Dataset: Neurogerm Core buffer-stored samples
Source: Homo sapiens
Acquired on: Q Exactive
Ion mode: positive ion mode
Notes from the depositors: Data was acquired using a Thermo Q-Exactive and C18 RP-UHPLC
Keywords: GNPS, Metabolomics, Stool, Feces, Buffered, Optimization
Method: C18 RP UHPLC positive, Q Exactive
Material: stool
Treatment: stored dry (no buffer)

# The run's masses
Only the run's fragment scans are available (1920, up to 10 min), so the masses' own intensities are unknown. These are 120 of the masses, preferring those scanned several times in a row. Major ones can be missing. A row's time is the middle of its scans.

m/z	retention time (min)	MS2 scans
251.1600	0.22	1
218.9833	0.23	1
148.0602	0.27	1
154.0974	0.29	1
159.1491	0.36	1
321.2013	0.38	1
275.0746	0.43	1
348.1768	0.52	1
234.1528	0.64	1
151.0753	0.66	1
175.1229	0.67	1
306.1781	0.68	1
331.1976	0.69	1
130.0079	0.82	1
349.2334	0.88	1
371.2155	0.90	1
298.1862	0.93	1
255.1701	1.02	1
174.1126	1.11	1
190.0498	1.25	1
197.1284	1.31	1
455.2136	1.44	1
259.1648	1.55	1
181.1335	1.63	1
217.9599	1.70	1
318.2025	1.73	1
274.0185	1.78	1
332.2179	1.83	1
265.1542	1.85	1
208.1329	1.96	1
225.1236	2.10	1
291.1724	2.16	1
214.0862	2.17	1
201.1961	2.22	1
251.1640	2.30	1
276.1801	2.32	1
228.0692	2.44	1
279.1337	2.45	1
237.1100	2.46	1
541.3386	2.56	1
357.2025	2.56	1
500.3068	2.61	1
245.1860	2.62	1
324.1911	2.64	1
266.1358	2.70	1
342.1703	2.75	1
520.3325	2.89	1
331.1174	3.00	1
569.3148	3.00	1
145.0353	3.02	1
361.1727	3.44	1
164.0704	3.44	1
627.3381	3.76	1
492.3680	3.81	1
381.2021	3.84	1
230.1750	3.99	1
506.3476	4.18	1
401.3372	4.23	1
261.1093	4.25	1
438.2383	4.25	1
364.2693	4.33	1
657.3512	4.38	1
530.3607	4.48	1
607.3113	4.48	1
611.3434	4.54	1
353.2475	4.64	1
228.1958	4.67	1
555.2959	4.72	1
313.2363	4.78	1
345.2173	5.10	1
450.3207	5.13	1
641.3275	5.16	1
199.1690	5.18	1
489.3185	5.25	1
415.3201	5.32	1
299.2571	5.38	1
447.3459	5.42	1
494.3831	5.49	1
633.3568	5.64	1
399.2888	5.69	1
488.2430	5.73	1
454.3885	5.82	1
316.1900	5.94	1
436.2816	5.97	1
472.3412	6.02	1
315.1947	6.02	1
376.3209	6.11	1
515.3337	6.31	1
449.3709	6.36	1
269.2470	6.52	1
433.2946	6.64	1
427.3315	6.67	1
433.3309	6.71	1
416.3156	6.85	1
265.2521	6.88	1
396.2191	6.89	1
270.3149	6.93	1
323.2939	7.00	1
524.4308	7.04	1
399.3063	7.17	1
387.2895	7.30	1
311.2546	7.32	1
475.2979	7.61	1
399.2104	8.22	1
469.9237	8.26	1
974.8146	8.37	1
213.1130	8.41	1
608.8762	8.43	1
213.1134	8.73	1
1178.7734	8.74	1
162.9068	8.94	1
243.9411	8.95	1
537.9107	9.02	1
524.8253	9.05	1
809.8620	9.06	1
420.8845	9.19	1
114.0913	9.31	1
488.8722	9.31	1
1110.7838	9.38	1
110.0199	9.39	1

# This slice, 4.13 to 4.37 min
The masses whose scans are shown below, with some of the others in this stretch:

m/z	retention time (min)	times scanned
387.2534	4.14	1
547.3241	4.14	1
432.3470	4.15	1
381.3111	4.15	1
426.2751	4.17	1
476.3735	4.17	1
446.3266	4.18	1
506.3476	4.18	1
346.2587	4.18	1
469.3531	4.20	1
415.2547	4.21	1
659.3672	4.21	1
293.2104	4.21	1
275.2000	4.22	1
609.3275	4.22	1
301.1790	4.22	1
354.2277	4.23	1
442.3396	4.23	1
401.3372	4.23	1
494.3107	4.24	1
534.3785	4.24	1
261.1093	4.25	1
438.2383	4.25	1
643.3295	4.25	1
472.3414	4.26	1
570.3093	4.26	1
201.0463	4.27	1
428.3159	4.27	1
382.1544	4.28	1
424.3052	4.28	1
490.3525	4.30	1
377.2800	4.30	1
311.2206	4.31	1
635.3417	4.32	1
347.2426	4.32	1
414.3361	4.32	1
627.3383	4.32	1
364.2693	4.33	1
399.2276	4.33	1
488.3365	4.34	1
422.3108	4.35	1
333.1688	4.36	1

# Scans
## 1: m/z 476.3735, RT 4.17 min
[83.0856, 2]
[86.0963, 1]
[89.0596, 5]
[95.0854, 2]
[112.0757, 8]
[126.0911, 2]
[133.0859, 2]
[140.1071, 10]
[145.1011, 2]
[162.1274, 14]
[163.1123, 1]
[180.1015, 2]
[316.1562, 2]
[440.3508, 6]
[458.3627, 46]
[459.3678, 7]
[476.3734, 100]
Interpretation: Ion formula C29H50NO4+; adduct and structure open. Class: Steroids and steroid derivatives. A better scan would help confirm this.
Peak assignments: m/z 83.0856 C6H11+; m/z 112.0757 C6H10NO+; m/z 140.1071 C8H14NO+; m/z 145.1011 C11H13+; m/z 162.1274 C11H16N+; m/z 180.1015 C10H14NO2+; m/z 440.3508 C29H46NO2+; m/z 458.3627 C29H48NO3+; m/z 476.3734 precursor

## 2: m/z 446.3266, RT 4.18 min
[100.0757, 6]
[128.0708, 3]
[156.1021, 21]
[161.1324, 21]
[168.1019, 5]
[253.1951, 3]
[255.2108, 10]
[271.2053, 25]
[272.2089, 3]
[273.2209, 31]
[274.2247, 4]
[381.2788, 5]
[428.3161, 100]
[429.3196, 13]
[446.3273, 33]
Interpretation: Ion formula C27H44NO4+; adduct and structure open. Class: Steroids and steroid derivatives.
Peak assignments: m/z 100.0757 C5H10NO+; m/z 156.1021 C8H14NO2+; m/z 161.1324 C12H17+; m/z 168.1019 C9H14NO2+; m/z 255.2108 C19H27+; m/z 271.2053 C19H27O+; m/z 273.2209 C19H29O+; m/z 381.2788 C26H37O2+; m/z 428.3161 C27H42NO3+; m/z 446.3273 precursor

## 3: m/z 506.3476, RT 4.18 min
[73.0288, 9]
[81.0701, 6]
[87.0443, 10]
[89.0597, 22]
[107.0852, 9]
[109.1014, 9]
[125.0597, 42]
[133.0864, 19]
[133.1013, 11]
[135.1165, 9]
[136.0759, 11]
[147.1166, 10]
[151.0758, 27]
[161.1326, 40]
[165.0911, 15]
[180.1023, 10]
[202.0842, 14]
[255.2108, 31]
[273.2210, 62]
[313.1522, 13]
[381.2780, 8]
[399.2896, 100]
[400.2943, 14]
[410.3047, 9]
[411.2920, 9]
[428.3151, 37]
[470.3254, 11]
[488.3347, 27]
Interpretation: Tentative composition C29H48NO6+. Another ion of the same compound would help confirm this.
Peak assignments: m/z 73.0288 C3H5O2+; m/z 81.0701 C6H9+; m/z 87.0443 C4H7O2+; m/z 107.0852 C8H11+; m/z 109.1014 C8H13+; m/z 125.0597 C7H9O2+; m/z 133.1013 C10H13+; m/z 135.1165 C10H15+; m/z 136.0759 C8H10NO+; m/z 147.1166 C11H15+; m/z 151.0758 C9H11O2+; m/z 161.1326 C12H17+; m/z 165.0911 C10H13O2+; m/z 180.1023 C10H14NO2+; m/z 255.2108 C19H27+; m/z 273.2210 C19H29O+; m/z 313.1522 C15H23NO6+•; m/z 381.2780 C26H37O2+; m/z 399.2896 C26H39O3+; m/z 410.3047 C27H40NO2+; m/z 428.3151 C27H42NO3+; m/z 470.3254 C29H44NO4+

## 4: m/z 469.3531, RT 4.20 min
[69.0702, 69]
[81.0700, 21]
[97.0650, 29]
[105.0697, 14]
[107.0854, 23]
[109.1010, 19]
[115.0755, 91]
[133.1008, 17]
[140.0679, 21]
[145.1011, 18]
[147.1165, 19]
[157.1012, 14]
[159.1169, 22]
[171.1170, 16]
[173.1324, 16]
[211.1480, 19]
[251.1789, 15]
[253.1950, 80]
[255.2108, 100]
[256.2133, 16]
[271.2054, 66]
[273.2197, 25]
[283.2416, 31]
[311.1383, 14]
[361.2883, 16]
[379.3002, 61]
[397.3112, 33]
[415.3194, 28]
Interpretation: Ion C27H49O6+, likely [M+H]+ of C27H48O6; structure open. Class: Steroids and steroid derivatives.
Peak assignments: m/z 69.0702 C5H9+; m/z 81.0700 C6H9+; m/z 97.0650 C6H9O+; m/z 105.0697 C8H9+; m/z 107.0854 C8H11+; m/z 109.1010 C8H13+; m/z 115.0755 C6H11O2+; m/z 133.1008 C10H13+; m/z 145.1011 C11H13+; m/z 147.1165 C11H15+; m/z 157.1012 C12H13+; m/z 159.1169 C12H15+; m/z 171.1170 C13H15+; m/z 173.1324 C13H17+; m/z 211.1480 C16H19+; m/z 251.1789 C19H23+; m/z 253.1950 C19H25+; m/z 255.2108 C19H27+; m/z 379.3002 C27H39O+; m/z 397.3112 C27H41O2+; m/z 415.3194 C27H43O3+

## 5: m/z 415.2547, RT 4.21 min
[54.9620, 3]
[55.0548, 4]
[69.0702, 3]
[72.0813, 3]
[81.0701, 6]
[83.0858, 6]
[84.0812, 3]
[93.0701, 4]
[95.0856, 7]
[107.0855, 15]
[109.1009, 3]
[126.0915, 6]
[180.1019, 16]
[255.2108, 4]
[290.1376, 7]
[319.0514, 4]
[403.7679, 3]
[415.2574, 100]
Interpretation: Fragments with one fitting formula: 126.0915 C7H12NO+, 109.1009 C8H13+, 107.0855 C8H11+, 95.0856 C7H11+, 93.0701 C7H9+, 84.0812 C5H10N+, 83.0858 C6H11+, 81.0701 C6H9+, 72.0813 C4H10N+, 69.0702 C5H9+, 55.0548 C4H7+. Tentative formulas, best first: C19H35N4O6+, score 0.27.

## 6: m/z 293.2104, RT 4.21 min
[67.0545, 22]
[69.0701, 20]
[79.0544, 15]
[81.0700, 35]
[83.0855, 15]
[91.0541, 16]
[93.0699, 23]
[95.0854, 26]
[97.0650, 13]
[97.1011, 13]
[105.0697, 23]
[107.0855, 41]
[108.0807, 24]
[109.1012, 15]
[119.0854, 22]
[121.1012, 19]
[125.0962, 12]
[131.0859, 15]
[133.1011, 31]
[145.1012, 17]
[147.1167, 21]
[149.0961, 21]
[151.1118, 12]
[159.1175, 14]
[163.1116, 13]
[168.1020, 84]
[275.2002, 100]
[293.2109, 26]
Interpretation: Ion formula C18H29O3+; adduct and structure open.
Peak assignments: m/z 67.0545 C5H7+; m/z 69.0701 C5H9+; m/z 79.0544 C6H7+; m/z 81.0700 C6H9+; m/z 83.0855 C6H11+; m/z 91.0541 C7H7+; m/z 93.0699 C7H9+; m/z 95.0854 C7H11+; m/z 97.0650 C6H9O+; m/z 97.1011 C7H13+; m/z 105.0697 C8H9+; m/z 107.0855 C8H11+; m/z 109.1012 C8H13+; m/z 119.0854 C9H11+; m/z 121.1012 C9H13+; m/z 125.0962 C8H13O+; m/z 131.0859 C10H11+; m/z 133.1011 C10H13+; m/z 145.1012 C11H13+; m/z 147.1167 C11H15+; m/z 149.0961 C10H13O+; m/z 151.1118 C10H15O+; m/z 159.1175 C12H15+; m/z 163.1116 C11H15O+; m/z 275.2002 C18H27O2+; m/z 293.2109 precursor

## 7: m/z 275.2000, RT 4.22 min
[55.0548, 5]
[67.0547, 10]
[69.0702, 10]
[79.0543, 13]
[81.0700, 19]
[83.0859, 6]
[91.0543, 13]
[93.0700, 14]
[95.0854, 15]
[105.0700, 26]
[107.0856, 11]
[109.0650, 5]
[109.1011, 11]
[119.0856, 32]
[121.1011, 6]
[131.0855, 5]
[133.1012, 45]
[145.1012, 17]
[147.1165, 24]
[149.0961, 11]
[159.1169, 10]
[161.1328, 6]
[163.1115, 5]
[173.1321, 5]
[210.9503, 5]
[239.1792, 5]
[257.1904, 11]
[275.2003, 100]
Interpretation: Ion formula C18H27O2+; adduct and structure open. Class: Fatty Acyls.
Peak assignments: m/z 55.0548 C4H7+; m/z 67.0547 C5H7+; m/z 69.0702 C5H9+; m/z 79.0543 C6H7+; m/z 81.0700 C6H9+; m/z 83.0859 C6H11+; m/z 91.0543 C7H7+; m/z 93.0700 C7H9+; m/z 95.0854 C7H11+; m/z 105.0700 C8H9+; m/z 107.0856 C8H11+; m/z 109.0650 C7H9O+; m/z 109.1011 C8H13+; m/z 119.0856 C9H11+; m/z 121.1011 C9H13+; m/z 131.0855 C10H11+; m/z 133.1012 C10H13+; m/z 145.1012 C11H13+; m/z 147.1165 C11H15+; m/z 149.0961 C10H13O+; m/z 159.1169 C12H15+; m/z 161.1328 C12H17+; m/z 163.1115 C11H15O+; m/z 173.1321 C13H17+; m/z 239.1792 C18H23+; m/z 257.1904 C18H25O+; m/z 275.2003 precursor

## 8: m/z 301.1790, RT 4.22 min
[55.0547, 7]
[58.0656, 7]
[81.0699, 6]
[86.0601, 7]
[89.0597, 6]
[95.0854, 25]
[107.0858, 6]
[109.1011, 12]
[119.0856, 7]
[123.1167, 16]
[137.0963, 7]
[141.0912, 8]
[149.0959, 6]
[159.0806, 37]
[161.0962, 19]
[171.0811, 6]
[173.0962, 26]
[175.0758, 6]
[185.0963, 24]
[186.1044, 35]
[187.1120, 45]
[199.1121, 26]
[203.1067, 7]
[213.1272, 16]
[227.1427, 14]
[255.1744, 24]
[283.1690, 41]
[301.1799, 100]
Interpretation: Ion formula C19H25O3+; adduct and structure open.
Peak assignments: m/z 55.0547 C4H7+; m/z 81.0699 C6H9+; m/z 95.0854 C7H11+; m/z 107.0858 C8H11+; m/z 109.1011 C8H13+; m/z 119.0856 C9H11+; m/z 123.1167 C9H15+; m/z 137.0963 C9H13O+; m/z 141.0912 C8H13O2+; m/z 149.0959 C10H13O+; m/z 159.0806 C11H11O+; m/z 161.0962 C11H13O+; m/z 171.0811 C12H11O+; m/z 173.0962 C12H13O+; m/z 175.0758 C11H11O2+; m/z 185.0963 C13H13O+; m/z 186.1044 C13H14O+•; m/z 187.1120 C13H15O+; m/z 199.1121 C14H15O+; m/z 203.1067 C13H15O2+; m/z 213.1272 C15H17O+; m/z 227.1427 C16H19O+; m/z 255.1744 C18H23O+; m/z 283.1690 C19H23O2+; m/z 301.1799 precursor

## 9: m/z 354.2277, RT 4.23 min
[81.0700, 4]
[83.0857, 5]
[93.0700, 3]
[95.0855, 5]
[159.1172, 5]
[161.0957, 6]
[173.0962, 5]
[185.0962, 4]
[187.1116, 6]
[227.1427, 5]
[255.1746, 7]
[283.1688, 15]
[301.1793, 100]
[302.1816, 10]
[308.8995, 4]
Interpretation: Ion C19H32NO5+, likely [M+NH4]+ of C19H28O5; structure open.
Peak assignments: m/z 81.0700 C6H9+; m/z 83.0857 C6H11+; m/z 95.0855 C7H11+; m/z 159.1172 C12H15+; m/z 161.0957 C11H13O+; m/z 173.0962 C12H13O+; m/z 187.1116 C13H15O+; m/z 227.1427 C16H19O+; m/z 255.1746 C18H23O+; m/z 283.1688 C19H23O2+; m/z 301.1793 C19H25O3+

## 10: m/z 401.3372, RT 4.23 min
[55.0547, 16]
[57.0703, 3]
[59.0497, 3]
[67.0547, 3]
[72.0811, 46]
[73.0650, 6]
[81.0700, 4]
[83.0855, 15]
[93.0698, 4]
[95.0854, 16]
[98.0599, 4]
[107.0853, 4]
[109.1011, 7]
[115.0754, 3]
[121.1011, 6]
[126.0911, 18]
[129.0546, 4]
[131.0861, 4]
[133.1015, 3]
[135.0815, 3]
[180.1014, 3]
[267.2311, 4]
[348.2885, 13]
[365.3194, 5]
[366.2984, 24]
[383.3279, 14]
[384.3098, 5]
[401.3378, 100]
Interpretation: Ion C22H45N2O4+, likely [M+H]+ of C22H44N2O4; structure open.
Peak assignments: m/z 55.0547 C4H7+; m/z 57.0703 C4H9+; m/z 59.0497 C3H7O+; m/z 67.0547 C5H7+; m/z 72.0811 C4H10N+; m/z 73.0650 C4H9O+; m/z 81.0700 C6H9+; m/z 83.0855 C6H11+; m/z 93.0698 C7H9+; m/z 95.0854 C7H11+; m/z 98.0599 C5H8NO+; m/z 107.0853 C8H11+; m/z 109.1011 C8H13+; m/z 115.0754 C6H11O2+; m/z 121.1011 C9H13+; m/z 126.0911 C7H12NO+; m/z 129.0546 C6H9O3+; m/z 131.0861 C10H11+; m/z 133.1015 C10H13+; m/z 180.1014 C10H14NO2+; m/z 267.2311 C17H31O2+; m/z 348.2885 C22H38NO2+; m/z 383.3279 C22H43N2O3+; m/z 384.3098 C22H42NO4+; m/z 401.3378 precursor

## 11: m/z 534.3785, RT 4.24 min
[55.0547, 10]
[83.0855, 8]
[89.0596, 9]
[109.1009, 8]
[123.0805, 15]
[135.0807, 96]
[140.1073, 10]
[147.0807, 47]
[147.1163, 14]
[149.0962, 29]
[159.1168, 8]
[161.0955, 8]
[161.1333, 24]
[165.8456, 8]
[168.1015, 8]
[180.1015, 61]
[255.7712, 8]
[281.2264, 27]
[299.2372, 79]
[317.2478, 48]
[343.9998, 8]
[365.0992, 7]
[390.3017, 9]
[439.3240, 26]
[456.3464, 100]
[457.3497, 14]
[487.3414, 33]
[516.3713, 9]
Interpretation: Tentative composition C31H52NO6+.
Possible structures for C31H51NO6 [M+H]+ (probability): CC(=O)OC1CCC2(C)C(CCC3C2CCC2(C)C3CC(OC(C)=O)C2C(C)(O)C2NCC(C)CC2O)C1 (in silico) (0.14); other (0.86)
Peak assignments: m/z 55.0547 C4H7+; m/z 83.0855 C6H11+; m/z 109.1009 C8H13+; m/z 123.0805 C8H11O+; m/z 135.0807 C9H11O+; m/z 140.1073 C8H14NO+; m/z 147.0807 C10H11O+; m/z 147.1163 C11H15+; m/z 149.0962 C10H13O+; m/z 159.1168 C12H15+; m/z 161.0955 C11H13O+; m/z 161.1333 C12H17+; m/z 168.1015 C9H14NO2+; m/z 180.1015 C10H14NO2+; m/z 281.2264 C21H29+; m/z 299.2372 C21H31O+; m/z 317.2478 C21H33O2+; m/z 390.3017 C24H40NO3+; m/z 456.3464 C29H46NO3+; m/z 487.3414 C30H47O5+

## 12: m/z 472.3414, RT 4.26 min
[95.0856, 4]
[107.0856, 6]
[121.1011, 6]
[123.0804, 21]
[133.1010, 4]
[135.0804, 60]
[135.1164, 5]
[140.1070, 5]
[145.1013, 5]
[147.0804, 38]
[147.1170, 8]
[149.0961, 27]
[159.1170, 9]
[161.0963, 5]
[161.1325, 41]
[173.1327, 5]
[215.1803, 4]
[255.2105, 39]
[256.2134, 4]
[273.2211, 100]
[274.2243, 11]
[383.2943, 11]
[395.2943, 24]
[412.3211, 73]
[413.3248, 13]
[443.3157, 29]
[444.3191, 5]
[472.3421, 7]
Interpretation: Ion formula C29H46NO4+; adduct and structure open.
Peak assignments: m/z 107.0856 C8H11+; m/z 121.1011 C9H13+; m/z 123.0804 C8H11O+; m/z 133.1010 C10H13+; m/z 135.0804 C9H11O+; m/z 135.1164 C10H15+; m/z 140.1070 C8H14NO+; m/z 145.1013 C11H13+; m/z 147.0804 C10H11O+; m/z 147.1170 C11H15+; m/z 149.0961 C10H13O+; m/z 159.1170 C12H15+; m/z 161.0963 C11H13O+; m/z 161.1325 C12H17+; m/z 173.1327 C13H17+; m/z 255.2105 C19H27+; m/z 273.2211 C19H29O+; m/z 383.2943 C26H39O2+; m/z 395.2943 C27H39O2+; m/z 412.3211 C27H42NO2+; m/z 443.3157 C28H43O4+; m/z 472.3421 precursor

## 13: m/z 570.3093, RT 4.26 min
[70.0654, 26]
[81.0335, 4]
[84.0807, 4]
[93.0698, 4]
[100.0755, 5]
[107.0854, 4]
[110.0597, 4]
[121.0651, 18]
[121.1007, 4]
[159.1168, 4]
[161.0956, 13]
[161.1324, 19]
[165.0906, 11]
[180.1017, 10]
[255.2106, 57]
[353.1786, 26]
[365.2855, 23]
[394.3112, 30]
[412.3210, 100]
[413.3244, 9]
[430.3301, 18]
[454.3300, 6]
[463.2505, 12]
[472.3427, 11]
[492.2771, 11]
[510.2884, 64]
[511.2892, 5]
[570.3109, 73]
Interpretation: Ion C29H48NO8S+, likely [M+H]+ of C29H47NO8S; structure open.
Peak assignments: m/z 70.0654 C4H8N+; m/z 100.0755 C5H10NO+; m/z 107.0854 C8H11+; m/z 121.0651 C8H9O+; m/z 121.1007 C9H13+; m/z 161.0956 C11H13O+; m/z 161.1324 C12H17+; m/z 165.0906 C10H13O2+; m/z 180.1017 C10H14NO2+; m/z 255.2106 C19H27+; m/z 353.1786 C19H29O4S+; m/z 365.2855 C26H37O+; m/z 394.3112 C27H40NO+; m/z 412.3210 C27H42NO2+; m/z 430.3301 C27H44NO3+; m/z 463.2505 C26H39O5S+; m/z 472.3427 C29H46NO4+; m/z 492.2771 C27H42NO5S+; m/z 510.2884 C27H44NO6S+; m/z 570.3109 precursor

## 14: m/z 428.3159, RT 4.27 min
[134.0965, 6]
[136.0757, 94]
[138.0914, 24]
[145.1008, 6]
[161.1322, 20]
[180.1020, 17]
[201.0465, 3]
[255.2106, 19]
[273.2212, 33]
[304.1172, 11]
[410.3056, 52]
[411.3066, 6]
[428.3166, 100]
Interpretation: Ion formula C27H42NO3+; adduct and structure open.
Peak assignments: m/z 134.0965 C9H12N+; m/z 136.0757 C8H10NO+; m/z 138.0914 C8H12NO+; m/z 145.1008 C11H13+; m/z 161.1322 C12H17+; m/z 180.1020 C10H14NO2+; m/z 255.2106 C19H27+; m/z 273.2212 C19H29O+; m/z 410.3056 C27H40NO2+; m/z 428.3166 precursor

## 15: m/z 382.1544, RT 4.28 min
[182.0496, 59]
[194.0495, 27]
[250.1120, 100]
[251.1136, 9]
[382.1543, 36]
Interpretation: Likely CSc1nc(NCC=C(C)C)c2ncn(C3OC(CO)C(O)C3O)c2n1 (C16H23N5O4S, [M+H]+). Class: Purine nucleosides.
Possible structures for C16H23N5O4S [M+H]+ (probability): CSc1nc(NCC=C(C)C)c2ncn(C3OC(CO)C(O)C3O)c2n1 (0.77); other (0.23)
Peak assignments: m/z 182.0496 C6H8N5S+; m/z 194.0495 C7H8N5S+; m/z 250.1120 C11H16N5S+ (*n1cnc2c(NCC=C(C)C)nc(SC)nc21); m/z 382.1543 precursor

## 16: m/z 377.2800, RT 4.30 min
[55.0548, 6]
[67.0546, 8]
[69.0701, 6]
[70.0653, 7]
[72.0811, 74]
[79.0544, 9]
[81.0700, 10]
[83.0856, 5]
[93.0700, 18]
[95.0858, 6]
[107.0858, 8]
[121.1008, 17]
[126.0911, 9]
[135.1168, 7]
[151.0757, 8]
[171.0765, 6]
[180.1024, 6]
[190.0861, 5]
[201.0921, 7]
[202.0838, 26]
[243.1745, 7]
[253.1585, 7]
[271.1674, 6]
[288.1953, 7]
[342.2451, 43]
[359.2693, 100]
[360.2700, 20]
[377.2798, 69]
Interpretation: Ion C22H37N2O3+, likely [M+H]+ of C22H36N2O3; structure open.
Peak assignments: m/z 55.0548 C4H7+; m/z 67.0546 C5H7+; m/z 69.0701 C5H9+; m/z 70.0653 C4H8N+; m/z 72.0811 C4H10N+; m/z 79.0544 C6H7+; m/z 81.0700 C6H9+; m/z 83.0856 C6H11+; m/z 93.0700 C7H9+; m/z 95.0858 C7H11+; m/z 107.0858 C8H11+; m/z 121.1008 C9H13+; m/z 126.0911 C7H12NO+; m/z 135.1168 C10H15+; m/z 151.0757 C9H11O2+; m/z 171.0765 C7H11N2O3+; m/z 180.1024 C10H14NO2+; m/z 190.0861 C11H12NO2+; m/z 243.1745 C17H23O+; m/z 288.1953 C18H26NO2+; m/z 359.2693 C22H35N2O2+; m/z 377.2798 precursor

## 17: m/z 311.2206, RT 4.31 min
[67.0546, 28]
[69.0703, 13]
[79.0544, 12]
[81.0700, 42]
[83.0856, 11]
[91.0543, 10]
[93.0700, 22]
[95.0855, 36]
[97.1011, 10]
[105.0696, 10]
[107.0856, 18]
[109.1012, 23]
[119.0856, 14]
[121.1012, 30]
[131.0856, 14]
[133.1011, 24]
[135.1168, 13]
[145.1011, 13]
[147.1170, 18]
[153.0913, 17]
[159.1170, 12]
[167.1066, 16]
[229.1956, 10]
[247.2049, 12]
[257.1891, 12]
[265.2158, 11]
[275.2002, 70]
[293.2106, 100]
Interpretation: Ion formula C18H31O4+; adduct and structure open.
Peak assignments: m/z 67.0546 C5H7+; m/z 69.0703 C5H9+; m/z 79.0544 C6H7+; m/z 81.0700 C6H9+; m/z 83.0856 C6H11+; m/z 91.0543 C7H7+; m/z 93.0700 C7H9+; m/z 95.0855 C7H11+; m/z 97.1011 C7H13+; m/z 105.0696 C8H9+; m/z 107.0856 C8H11+; m/z 109.1012 C8H13+; m/z 119.0856 C9H11+; m/z 121.1012 C9H13+; m/z 131.0856 C10H11+; m/z 133.1011 C10H13+; m/z 135.1168 C10H15+; m/z 145.1011 C11H13+; m/z 147.1170 C11H15+; m/z 153.0913 C9H13O2+; m/z 159.1170 C12H15+; m/z 167.1066 C10H15O2+; m/z 229.1956 C17H25+; m/z 247.2049 C17H27O+; m/z 257.1891 C18H25O+; m/z 265.2158 C17H29O2+; m/z 275.2002 C18H27O2+; m/z 293.2106 C18H29O3+

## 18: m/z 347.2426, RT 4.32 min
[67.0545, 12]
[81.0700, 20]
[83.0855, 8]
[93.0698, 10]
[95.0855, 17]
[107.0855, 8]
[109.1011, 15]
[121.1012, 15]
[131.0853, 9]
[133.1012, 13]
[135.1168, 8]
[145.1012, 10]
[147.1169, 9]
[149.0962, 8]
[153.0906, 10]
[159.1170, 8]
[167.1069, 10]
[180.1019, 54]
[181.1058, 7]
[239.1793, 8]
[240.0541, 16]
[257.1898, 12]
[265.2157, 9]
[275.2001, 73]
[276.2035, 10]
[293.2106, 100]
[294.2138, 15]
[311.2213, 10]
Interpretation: Ion C18H35O6+, likely [M+H]+ of C18H34O6; structure open.
Possible structures for C18H34O6 [M+H]+ (probability): Phloionic acid, O=C(O)CCCCCCCC(O)C(O)CCCCCCCC(=O)O (0.37); 13-(2,3-dihydroxycyclopentyl)-6,7-dihydroxytridecanoic acid, O=C(O)CCCCC(O)C(O)CCCCCCC1CCC(O)C1O (0.05); other (0.58)
Peak assignments: m/z 67.0545 C5H7+; m/z 81.0700 C6H9+; m/z 83.0855 C6H11+; m/z 93.0698 C7H9+; m/z 95.0855 C7H11+; m/z 107.0855 C8H11+; m/z 109.1011 C8H13+; m/z 121.1012 C9H13+; m/z 131.0853 C10H11+; m/z 133.1012 C10H13+; m/z 135.1168 C10H15+; m/z 145.1012 C11H13+; m/z 147.1169 C11H15+; m/z 149.0962 C10H13O+; m/z 153.0906 C9H13O2+; m/z 159.1170 C12H15+; m/z 167.1069 C10H15O2+; m/z 257.1898 C18H25O+; m/z 265.2157 C17H29O2+; m/z 275.2001 C18H27O2+; m/z 293.2106 C18H29O3+; m/z 311.2213 C18H31O4+

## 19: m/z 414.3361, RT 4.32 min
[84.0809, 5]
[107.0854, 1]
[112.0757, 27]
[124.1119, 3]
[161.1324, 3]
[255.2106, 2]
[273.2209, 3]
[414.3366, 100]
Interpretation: Ion C27H44NO2+, likely [M+H]+ of C27H43NO2; structure open.
Possible structures for C27H43NO2 [M+H]+ (probability): CC1C=CC2(NC1)OC1CC3C4CCC5CC(O)CCC5(C)C4CCC3(C)C1C2C (in silico) (0.11); CC1CNC2=C(C1)OC1CC3C4CCC5CC(O)CCC5(C)C4CCC3(C)C1C2C (0.06); CC1CN=C(C(C)C2CCC3C4CCC5CC(O)CCC5(C)C4CCC23C)C(=O)C1 (0.05); other (0.78)
Peak assignments: m/z 84.0809 C5H10N+; m/z 112.0757 C6H10NO+; m/z 124.1119 C8H14N+; m/z 161.1324 C12H17+; m/z 255.2106 C19H27+; m/z 273.2209 C19H29O+; m/z 414.3366 precursor

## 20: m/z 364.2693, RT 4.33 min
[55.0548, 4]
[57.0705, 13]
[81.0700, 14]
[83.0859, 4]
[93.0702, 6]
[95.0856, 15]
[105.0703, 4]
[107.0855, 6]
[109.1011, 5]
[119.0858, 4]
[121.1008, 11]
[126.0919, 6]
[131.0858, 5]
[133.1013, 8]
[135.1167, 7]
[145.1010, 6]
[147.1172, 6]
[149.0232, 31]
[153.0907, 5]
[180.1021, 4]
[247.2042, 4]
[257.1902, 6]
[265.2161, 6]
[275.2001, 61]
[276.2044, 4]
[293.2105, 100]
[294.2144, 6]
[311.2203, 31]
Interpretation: Elutes with scan 18, and the two masses fit one molecule, C18H34O6, as [M+H]+ there and [M+NH4]+ here. That would make the ion C18H38NO6+.
Peak assignments: m/z 57.0705 C4H9+; m/z 81.0700 C6H9+; m/z 93.0702 C7H9+; m/z 95.0856 C7H11+; m/z 105.0703 C8H9+; m/z 107.0855 C8H11+; m/z 109.1011 C8H13+; m/z 121.1008 C9H13+; m/z 131.0858 C10H11+; m/z 133.1013 C10H13+; m/z 135.1167 C10H15+; m/z 145.1010 C11H13+; m/z 147.1172 C11H15+; m/z 153.0907 C9H13O2+; m/z 265.2161 C17H29O2+; m/z 275.2001 C18H27O2+; m/z 293.2105 C18H29O3+; m/z 311.2203 C18H31O4+

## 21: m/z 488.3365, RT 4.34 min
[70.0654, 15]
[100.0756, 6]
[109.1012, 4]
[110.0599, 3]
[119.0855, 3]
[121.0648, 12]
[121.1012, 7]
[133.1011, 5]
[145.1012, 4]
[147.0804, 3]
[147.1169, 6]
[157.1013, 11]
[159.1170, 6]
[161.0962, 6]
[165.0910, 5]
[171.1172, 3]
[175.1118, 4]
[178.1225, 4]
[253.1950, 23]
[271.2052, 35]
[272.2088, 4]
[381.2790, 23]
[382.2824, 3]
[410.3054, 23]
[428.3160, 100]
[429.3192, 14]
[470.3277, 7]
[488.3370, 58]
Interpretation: Ion formula C29H46NO5+; adduct and structure open. Class: Steroids and steroid derivatives.
Peak assignments: m/z 70.0654 C4H8N+; m/z 100.0756 C5H10NO+; m/z 109.1012 C8H13+; m/z 121.0648 C8H9O+; m/z 121.1012 C9H13+; m/z 133.1011 C10H13+; m/z 145.1012 C11H13+; m/z 147.1169 C11H15+; m/z 157.1013 C12H13+; m/z 159.1170 C12H15+; m/z 161.0962 C11H13O+; m/z 165.0910 C10H13O2+; m/z 253.1950 C19H25+; m/z 271.2052 C19H27O+; m/z 381.2790 C26H37O2+; m/z 410.3054 C27H40NO2+; m/z 428.3160 C27H42NO3+; m/z 470.3277 C29H44NO4+; m/z 488.3370 precursor

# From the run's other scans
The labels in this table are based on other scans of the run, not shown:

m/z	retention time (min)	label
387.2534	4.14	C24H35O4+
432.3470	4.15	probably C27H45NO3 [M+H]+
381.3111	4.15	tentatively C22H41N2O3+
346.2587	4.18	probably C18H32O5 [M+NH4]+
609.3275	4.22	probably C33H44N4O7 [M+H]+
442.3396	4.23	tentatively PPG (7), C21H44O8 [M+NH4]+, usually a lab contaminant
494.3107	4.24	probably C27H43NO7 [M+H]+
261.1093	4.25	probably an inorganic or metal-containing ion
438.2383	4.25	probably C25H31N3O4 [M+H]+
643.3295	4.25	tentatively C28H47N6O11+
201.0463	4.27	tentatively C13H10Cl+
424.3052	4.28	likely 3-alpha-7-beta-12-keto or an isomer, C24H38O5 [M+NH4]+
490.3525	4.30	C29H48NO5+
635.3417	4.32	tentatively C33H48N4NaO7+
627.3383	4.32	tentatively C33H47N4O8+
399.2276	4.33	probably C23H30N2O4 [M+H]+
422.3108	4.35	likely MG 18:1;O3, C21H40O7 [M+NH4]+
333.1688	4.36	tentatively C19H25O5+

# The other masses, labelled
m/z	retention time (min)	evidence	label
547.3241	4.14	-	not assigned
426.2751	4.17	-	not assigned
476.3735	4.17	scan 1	probably C29H50NO4+
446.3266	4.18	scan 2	C27H44NO4+
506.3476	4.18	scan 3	tentatively C29H48NO6+
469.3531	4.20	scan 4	probably C27H48O6 [M+H]+
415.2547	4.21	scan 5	not assigned
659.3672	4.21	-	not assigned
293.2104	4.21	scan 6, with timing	probably [M+H-2H2O]+ of the molecule that gives 346.2587 (C18H32O5)
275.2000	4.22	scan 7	C18H27O2+
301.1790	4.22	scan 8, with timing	probably [M+H-2H2O]+ of the molecule that gives 354.2277 (C19H28O5)
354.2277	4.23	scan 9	probably C19H28O5 [M+NH4]+
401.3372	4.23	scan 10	probably C22H44N2O4 [M+H]+
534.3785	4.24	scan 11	tentatively C31H52NO6+
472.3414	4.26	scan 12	C29H46NO4+
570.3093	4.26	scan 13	probably C29H47NO8S [M+H]+
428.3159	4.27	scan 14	C27H42NO3+
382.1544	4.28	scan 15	likely CSc1nc(NCC=C(C)C)c2ncn(C3OC(CO)C(O)C3O)c2n1, C16H23N5O4S [M+H]+
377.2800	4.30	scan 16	probably C22H36N2O3 [M+H]+
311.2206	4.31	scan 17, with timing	probably [M+H-2H2O]+ of the molecule that gives 347.2426 (C18H34O6)
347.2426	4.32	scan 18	probably C18H34O6 [M+H]+
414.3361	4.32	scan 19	probably C27H43NO2 [M+H]+
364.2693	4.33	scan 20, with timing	probably [M+NH4]+ of the molecule that gives 347.2426 (C18H34O6)
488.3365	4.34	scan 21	C29H46NO5+

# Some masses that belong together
- At 4.18 min, 2 masses probably come from one molecule, C18H32O5: 346.2587 [M+NH4]+ and 293.2104 [M+H-2H2O]+.
- At 4.23 min, 2 masses probably come from one molecule, C19H28O5: 354.2277 [M+NH4]+ and 301.1790 [M+H-2H2O]+.
- At 4.32 min, 3 masses probably come from one molecule, C18H34O6: 347.2426 [M+H]+, 364.2693 [M+NH4]+ and 311.2206 [M+H-2H2O]+.